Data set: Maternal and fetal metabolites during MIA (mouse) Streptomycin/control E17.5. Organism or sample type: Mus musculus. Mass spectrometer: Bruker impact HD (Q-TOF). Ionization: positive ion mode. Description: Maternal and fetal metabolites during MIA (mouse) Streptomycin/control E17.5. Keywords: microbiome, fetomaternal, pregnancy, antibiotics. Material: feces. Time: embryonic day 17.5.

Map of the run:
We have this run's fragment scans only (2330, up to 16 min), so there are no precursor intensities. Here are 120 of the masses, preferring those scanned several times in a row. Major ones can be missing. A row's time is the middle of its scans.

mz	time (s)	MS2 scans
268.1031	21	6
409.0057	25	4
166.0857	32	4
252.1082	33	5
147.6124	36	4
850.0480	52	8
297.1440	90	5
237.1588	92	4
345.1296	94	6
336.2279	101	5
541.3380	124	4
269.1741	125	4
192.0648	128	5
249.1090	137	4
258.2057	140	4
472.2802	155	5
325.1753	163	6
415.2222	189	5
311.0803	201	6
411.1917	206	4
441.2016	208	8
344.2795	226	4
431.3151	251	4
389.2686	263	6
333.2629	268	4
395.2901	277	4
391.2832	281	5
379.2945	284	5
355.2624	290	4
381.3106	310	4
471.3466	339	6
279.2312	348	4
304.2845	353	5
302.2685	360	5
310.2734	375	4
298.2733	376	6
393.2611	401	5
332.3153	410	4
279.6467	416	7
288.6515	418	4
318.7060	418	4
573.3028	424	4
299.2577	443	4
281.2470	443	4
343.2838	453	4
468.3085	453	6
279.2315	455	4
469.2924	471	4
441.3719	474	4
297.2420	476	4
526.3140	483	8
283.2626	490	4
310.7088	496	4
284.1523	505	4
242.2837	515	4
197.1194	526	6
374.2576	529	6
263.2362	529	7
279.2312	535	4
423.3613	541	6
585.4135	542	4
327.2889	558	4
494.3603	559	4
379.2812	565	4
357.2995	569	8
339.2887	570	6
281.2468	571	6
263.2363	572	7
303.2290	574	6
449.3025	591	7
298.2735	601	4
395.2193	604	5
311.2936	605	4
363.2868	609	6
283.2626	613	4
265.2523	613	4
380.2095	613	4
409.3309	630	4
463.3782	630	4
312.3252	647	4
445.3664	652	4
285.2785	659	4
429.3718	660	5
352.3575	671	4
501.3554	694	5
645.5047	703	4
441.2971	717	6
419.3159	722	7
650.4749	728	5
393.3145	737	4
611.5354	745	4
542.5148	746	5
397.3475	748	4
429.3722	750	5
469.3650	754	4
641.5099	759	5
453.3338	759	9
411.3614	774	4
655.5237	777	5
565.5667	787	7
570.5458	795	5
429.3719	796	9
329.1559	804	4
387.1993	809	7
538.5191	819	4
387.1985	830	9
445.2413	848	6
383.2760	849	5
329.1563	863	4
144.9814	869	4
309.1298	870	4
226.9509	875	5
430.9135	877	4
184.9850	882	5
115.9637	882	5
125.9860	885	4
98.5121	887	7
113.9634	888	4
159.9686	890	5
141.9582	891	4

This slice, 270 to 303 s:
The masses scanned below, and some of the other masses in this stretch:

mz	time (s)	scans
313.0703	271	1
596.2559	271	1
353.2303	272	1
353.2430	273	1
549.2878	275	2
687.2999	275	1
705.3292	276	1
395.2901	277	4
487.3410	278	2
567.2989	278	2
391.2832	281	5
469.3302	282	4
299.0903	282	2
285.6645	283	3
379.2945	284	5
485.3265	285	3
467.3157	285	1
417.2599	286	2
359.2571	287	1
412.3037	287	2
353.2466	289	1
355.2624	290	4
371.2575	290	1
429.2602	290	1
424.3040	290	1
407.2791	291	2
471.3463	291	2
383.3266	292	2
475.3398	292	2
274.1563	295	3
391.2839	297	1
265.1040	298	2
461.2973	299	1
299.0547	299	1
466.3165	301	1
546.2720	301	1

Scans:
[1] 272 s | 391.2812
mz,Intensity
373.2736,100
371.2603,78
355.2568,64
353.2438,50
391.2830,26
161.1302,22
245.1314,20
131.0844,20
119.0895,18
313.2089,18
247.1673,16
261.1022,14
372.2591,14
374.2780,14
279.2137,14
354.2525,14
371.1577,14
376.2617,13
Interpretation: Fragments: 247.1673 C14H24NaO2+, 131.0844 C10H11+. Tentative composition C22H40NaO4+.

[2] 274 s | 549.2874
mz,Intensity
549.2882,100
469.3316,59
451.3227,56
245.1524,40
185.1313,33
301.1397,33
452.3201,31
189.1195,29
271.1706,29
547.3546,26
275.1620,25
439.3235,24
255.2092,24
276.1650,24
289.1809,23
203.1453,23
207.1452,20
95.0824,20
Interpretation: Precursor loses SO3 to 469.3316.

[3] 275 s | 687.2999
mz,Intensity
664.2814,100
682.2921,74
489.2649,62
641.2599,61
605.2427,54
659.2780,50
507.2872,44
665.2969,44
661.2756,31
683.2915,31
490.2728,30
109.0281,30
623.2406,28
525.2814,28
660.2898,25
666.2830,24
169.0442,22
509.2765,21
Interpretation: Precursor loses HCN to 660.2898, C2H6O to 641.2599. By mass alone: 109.0281 C6H5O2+.

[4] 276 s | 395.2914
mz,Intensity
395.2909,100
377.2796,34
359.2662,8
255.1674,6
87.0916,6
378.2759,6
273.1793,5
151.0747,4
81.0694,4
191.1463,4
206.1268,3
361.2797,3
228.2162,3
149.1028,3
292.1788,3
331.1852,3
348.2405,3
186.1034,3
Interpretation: Tentative composition C22H39N2O4+. This scan alone may not settle the call. Estimated probability 0.83.

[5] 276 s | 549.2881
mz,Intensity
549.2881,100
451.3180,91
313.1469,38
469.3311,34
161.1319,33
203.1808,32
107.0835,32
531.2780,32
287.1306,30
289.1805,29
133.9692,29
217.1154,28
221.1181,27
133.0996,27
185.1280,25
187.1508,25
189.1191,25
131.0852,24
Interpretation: Tentative composition C30H45O7S+. This ion alone may not settle the call.

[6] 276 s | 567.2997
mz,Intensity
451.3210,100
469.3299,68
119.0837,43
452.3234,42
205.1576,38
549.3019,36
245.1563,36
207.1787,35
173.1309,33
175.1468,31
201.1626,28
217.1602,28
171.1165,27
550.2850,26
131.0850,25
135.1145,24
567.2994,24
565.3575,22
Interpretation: Tentative composition C30H47O8S+. This scan alone may not settle the call.

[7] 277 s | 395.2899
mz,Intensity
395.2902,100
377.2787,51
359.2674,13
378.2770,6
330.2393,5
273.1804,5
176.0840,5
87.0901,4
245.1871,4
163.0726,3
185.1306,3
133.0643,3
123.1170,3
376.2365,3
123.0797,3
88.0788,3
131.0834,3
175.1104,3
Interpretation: C22H39N2O4+; most likely C22H38N2O4 as [M+H]+. No structure assigned. This scan alone may not settle the call. Estimated probability 0.70.

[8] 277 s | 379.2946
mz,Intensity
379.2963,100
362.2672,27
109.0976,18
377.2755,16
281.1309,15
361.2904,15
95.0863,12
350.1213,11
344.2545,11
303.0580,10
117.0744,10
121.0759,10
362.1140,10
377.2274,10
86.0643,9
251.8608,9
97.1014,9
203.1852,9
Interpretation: Assigned ions: 362.2672 C22H36NO3+, 121.0759 C7H9N2+. Tentative composition C22H39N2O3+.

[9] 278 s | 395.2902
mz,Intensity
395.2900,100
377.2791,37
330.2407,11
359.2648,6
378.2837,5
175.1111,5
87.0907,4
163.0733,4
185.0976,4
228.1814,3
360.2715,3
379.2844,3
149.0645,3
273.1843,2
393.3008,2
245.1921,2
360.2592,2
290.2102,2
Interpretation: C22H39N2O4+; most likely C22H38N2O4 as [M+H]+. No structure assigned. This scan alone may not settle the call. Estimated probability 0.70.

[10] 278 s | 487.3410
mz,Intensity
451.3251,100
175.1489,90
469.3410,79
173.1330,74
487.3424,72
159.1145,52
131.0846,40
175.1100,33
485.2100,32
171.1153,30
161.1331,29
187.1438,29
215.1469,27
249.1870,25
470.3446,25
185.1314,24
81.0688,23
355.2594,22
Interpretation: Assigned product ions: 185.1314 C14H17+, 173.1330 C13H17+, 131.0846 C10H11+, 81.0688 C6H9+. Ion formula C30H47O5+; adduct and structure open.

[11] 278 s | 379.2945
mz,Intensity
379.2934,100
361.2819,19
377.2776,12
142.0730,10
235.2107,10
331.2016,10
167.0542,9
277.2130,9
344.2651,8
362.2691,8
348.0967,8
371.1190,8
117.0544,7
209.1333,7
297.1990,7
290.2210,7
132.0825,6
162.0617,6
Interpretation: Assigned product ions: 362.2691 C22H36NO3+, 117.0544 C5H9O3+. Tentative composition C22H39N2O3+.

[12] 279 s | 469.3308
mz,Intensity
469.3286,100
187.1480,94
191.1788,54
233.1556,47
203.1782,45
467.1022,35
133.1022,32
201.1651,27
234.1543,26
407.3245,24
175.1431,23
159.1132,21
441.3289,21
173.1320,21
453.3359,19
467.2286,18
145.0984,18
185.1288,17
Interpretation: Fragments: 203.1782 C15H23+, 191.1788 C14H23+, 187.1480 C14H19+, 173.1320 C13H17+. Ion formula C30H45O4+; adduct and structure open.

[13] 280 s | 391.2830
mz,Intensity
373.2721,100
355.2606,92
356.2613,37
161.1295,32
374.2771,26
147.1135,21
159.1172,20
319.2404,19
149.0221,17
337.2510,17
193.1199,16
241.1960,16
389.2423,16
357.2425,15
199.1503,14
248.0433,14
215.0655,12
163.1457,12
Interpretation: Assigned ions: 373.2721 C24H37O3+, 355.2606 C24H35O2+, 319.2404 C24H31+, 159.1172 C12H15+. Ion formula C24H39O4+; adduct and structure open.

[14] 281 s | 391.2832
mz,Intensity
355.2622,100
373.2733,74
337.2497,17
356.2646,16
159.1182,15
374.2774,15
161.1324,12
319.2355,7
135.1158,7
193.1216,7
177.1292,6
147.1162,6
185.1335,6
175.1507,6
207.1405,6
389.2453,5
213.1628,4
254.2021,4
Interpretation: Ion formula C24H39O4+; adduct and structure open. This scan alone may not settle the call. Estimated probability 0.98.

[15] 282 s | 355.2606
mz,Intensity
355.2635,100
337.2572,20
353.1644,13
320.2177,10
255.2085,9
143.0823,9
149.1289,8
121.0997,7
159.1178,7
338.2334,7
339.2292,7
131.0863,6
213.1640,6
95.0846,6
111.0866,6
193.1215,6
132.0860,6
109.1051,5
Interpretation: Ion formula C24H35O2+; adduct and structure open. Possibly formed in the source.

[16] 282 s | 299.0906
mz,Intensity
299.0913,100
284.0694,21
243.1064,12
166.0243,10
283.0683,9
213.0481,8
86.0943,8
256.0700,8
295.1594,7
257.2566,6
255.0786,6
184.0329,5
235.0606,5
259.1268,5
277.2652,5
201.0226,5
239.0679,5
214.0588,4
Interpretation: Tentative composition C17H15O5+.

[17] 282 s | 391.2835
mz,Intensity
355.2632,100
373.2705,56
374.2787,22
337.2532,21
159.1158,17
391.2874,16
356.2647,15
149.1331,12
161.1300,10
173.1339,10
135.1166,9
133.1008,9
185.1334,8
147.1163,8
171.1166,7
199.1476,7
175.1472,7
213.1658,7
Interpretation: Peaks explained: 355.2632 C24H35O2+, 337.2532 C24H33O+, 159.1158 C12H15+. Ion formula C24H39O4+; adduct and structure open. Estimated probability 1.00.
Ranked candidates: 0.06 3beta-Hydroxy-11-oxo-5beta-cholan-24-oic Acid, CC(CCC(=O)O)C1CCC2C3CCC4CC(O)CCC4(C)C3C(=O)CC12C as [M+H]+; 0.04 cholic acid, CC(CCC(=O)O)C1CCC2C3C(O)CC4CC(O)CCC4(C)C3CC(O)C12C as [M+H-H2O]+; 0.04 3a,7k-chenodeoxy-cholic-acid, CC(CCC(=O)O)C1CCC2C3C(=O)CC4CC(O)CCC4(C)C3CCC12C as [M+H]+; 0.86 none of these

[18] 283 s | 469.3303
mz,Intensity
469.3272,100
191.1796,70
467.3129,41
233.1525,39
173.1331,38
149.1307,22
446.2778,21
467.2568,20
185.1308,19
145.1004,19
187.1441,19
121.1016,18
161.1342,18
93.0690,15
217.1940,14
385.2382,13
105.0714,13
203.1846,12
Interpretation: Fragment formulas: 233.1525 C15H21O2+, 191.1796 C14H23+, 145.1004 C11H13+, 121.1016 C9H13+. Ion formula C30H45O4+; adduct and structure open.

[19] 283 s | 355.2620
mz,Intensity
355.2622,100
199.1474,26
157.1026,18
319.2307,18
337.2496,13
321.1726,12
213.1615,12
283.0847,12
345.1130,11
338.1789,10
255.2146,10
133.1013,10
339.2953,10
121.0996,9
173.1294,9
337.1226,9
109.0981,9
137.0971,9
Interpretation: Assigned ions: 199.1474 C15H19+, 133.1013 C10H13+. Tentative composition C24H35O2+. Possibly formed in the source.

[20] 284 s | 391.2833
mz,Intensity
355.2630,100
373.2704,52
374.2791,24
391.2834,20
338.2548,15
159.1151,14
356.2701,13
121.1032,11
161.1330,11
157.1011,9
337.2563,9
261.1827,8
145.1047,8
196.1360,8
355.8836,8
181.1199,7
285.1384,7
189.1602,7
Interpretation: Ion formula C24H39O4+; adduct and structure open. Estimated probability 1.00.

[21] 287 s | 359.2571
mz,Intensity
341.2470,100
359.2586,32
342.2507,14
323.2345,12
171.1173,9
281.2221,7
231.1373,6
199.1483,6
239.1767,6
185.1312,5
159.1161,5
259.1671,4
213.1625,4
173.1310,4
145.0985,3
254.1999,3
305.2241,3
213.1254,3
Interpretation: Assigned product ions: 341.2470 C23H33O2+, 323.2345 C23H31O+, 231.1373 C15H19O2+, 199.1483 C15H19+, 185.1312 C14H17+, 171.1173 C13H15+. Ion formula C23H35O3+; adduct and structure open. Estimated probability 1.00.

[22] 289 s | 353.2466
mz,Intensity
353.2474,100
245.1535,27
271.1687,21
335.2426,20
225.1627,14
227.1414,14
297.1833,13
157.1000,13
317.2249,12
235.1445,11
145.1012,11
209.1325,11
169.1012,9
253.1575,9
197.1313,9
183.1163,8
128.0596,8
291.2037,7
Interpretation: Assigned product ions: 271.1687 C18H23O2+, 245.1535 C16H21O2+, 227.1414 C16H19O+, 225.1627 C17H21+. Ion formula C24H33O2+; adduct and structure open. Estimated probability 1.00.

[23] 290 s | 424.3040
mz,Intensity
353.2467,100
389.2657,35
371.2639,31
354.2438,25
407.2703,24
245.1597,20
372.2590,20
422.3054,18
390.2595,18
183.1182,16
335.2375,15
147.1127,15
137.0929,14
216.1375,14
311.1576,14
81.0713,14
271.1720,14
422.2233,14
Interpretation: Peaks explained: 389.2657 C24H37O4+, 353.2467 C24H33O2+, 335.2375 C24H31O+, 216.1375 C14H18NO+. Tentative composition C24H42NO5+.

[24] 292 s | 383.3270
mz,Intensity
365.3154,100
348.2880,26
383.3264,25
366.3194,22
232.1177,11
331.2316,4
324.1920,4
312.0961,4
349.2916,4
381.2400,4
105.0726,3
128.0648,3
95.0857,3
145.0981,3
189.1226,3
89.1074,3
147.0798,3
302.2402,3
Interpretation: Peaks explained: 365.3154 C22H41N2O2+, 348.2880 C22H38NO2+. C22H43N2O3+; most likely C22H42N2O3 as [M+H]+. No structure assigned. Estimated probability 0.91.

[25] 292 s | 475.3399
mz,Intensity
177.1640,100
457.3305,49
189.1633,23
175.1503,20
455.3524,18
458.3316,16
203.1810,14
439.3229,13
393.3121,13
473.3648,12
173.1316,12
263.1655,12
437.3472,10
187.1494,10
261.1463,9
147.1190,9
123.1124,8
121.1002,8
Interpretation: Peaks explained: 457.3305 C29H45O4+, 189.1633 C14H21+, 177.1640 C13H21+. Ion formula C29H47O5+; adduct and structure open. Estimated probability 0.95.

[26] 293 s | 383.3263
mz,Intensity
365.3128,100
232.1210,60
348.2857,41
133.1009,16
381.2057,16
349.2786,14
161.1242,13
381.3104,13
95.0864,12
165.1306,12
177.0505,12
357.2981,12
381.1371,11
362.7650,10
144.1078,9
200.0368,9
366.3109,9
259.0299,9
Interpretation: Ion formula C22H43N2O3+; adduct and structure open. This scan alone may not settle the call.

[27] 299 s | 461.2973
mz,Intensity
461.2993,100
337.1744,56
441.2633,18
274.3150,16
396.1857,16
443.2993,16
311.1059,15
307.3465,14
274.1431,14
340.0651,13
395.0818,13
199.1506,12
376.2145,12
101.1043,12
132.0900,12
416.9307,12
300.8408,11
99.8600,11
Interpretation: No annotation.

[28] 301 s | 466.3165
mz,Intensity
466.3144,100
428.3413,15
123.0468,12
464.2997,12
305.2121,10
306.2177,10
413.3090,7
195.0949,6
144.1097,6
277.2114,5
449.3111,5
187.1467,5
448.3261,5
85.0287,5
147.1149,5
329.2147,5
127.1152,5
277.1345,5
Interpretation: Tentative composition C26H44NO6+. This scan alone may not settle the call.

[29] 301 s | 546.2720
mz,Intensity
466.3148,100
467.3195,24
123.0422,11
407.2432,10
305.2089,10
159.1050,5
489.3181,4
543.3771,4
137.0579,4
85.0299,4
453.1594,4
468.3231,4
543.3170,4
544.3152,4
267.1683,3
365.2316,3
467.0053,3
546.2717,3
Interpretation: C26H44NO9S+; most likely C26H43NO9S as [M+H]+. No structure assigned. This scan alone may not settle the call. Estimated probability 0.88.
Ranked candidates for C26H43NO9S [M+H]+: 0.18 C[N+](C)(C)CC(CC(=O)[O-])OC(=O)CCCCCCCCCCCCc1cc(O)cc(OS(=O)(=O)O)c1 (in silico); 0.82 none of these

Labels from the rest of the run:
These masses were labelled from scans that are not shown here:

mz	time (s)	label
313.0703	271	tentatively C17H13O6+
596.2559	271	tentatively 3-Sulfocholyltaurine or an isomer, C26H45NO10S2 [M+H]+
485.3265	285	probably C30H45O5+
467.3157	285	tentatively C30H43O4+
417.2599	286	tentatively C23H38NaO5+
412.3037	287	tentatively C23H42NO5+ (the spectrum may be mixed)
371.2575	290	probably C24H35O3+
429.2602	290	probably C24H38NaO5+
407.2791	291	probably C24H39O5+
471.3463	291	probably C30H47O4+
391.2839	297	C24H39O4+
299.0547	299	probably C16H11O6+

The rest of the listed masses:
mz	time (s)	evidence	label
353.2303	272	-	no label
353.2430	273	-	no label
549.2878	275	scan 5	tentatively C30H45O7S+
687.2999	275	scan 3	no label
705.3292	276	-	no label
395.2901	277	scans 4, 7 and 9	probably C22H38N2O4 [M+H]+
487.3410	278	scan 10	probably C30H47O5+
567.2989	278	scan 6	tentatively C30H47O8S+
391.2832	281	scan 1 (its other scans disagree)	tentatively C22H40NaO4+
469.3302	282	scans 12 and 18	probably C30H45O4+
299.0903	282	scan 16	tentatively C17H15O5+
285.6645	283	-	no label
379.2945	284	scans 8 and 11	tentatively C22H39N2O3+
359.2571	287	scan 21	C23H35O3+
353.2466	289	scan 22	C24H33O2+
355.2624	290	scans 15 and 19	probably C24H35O2+
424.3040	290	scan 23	tentatively C24H42NO5+
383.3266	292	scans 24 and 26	probably C22H42N2O3 [M+H]+
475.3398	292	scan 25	C29H47O5+
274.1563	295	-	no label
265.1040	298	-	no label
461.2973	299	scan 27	no label
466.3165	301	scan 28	tentatively C26H44NO6+
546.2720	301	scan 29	probably C26H43NO9S [M+H]+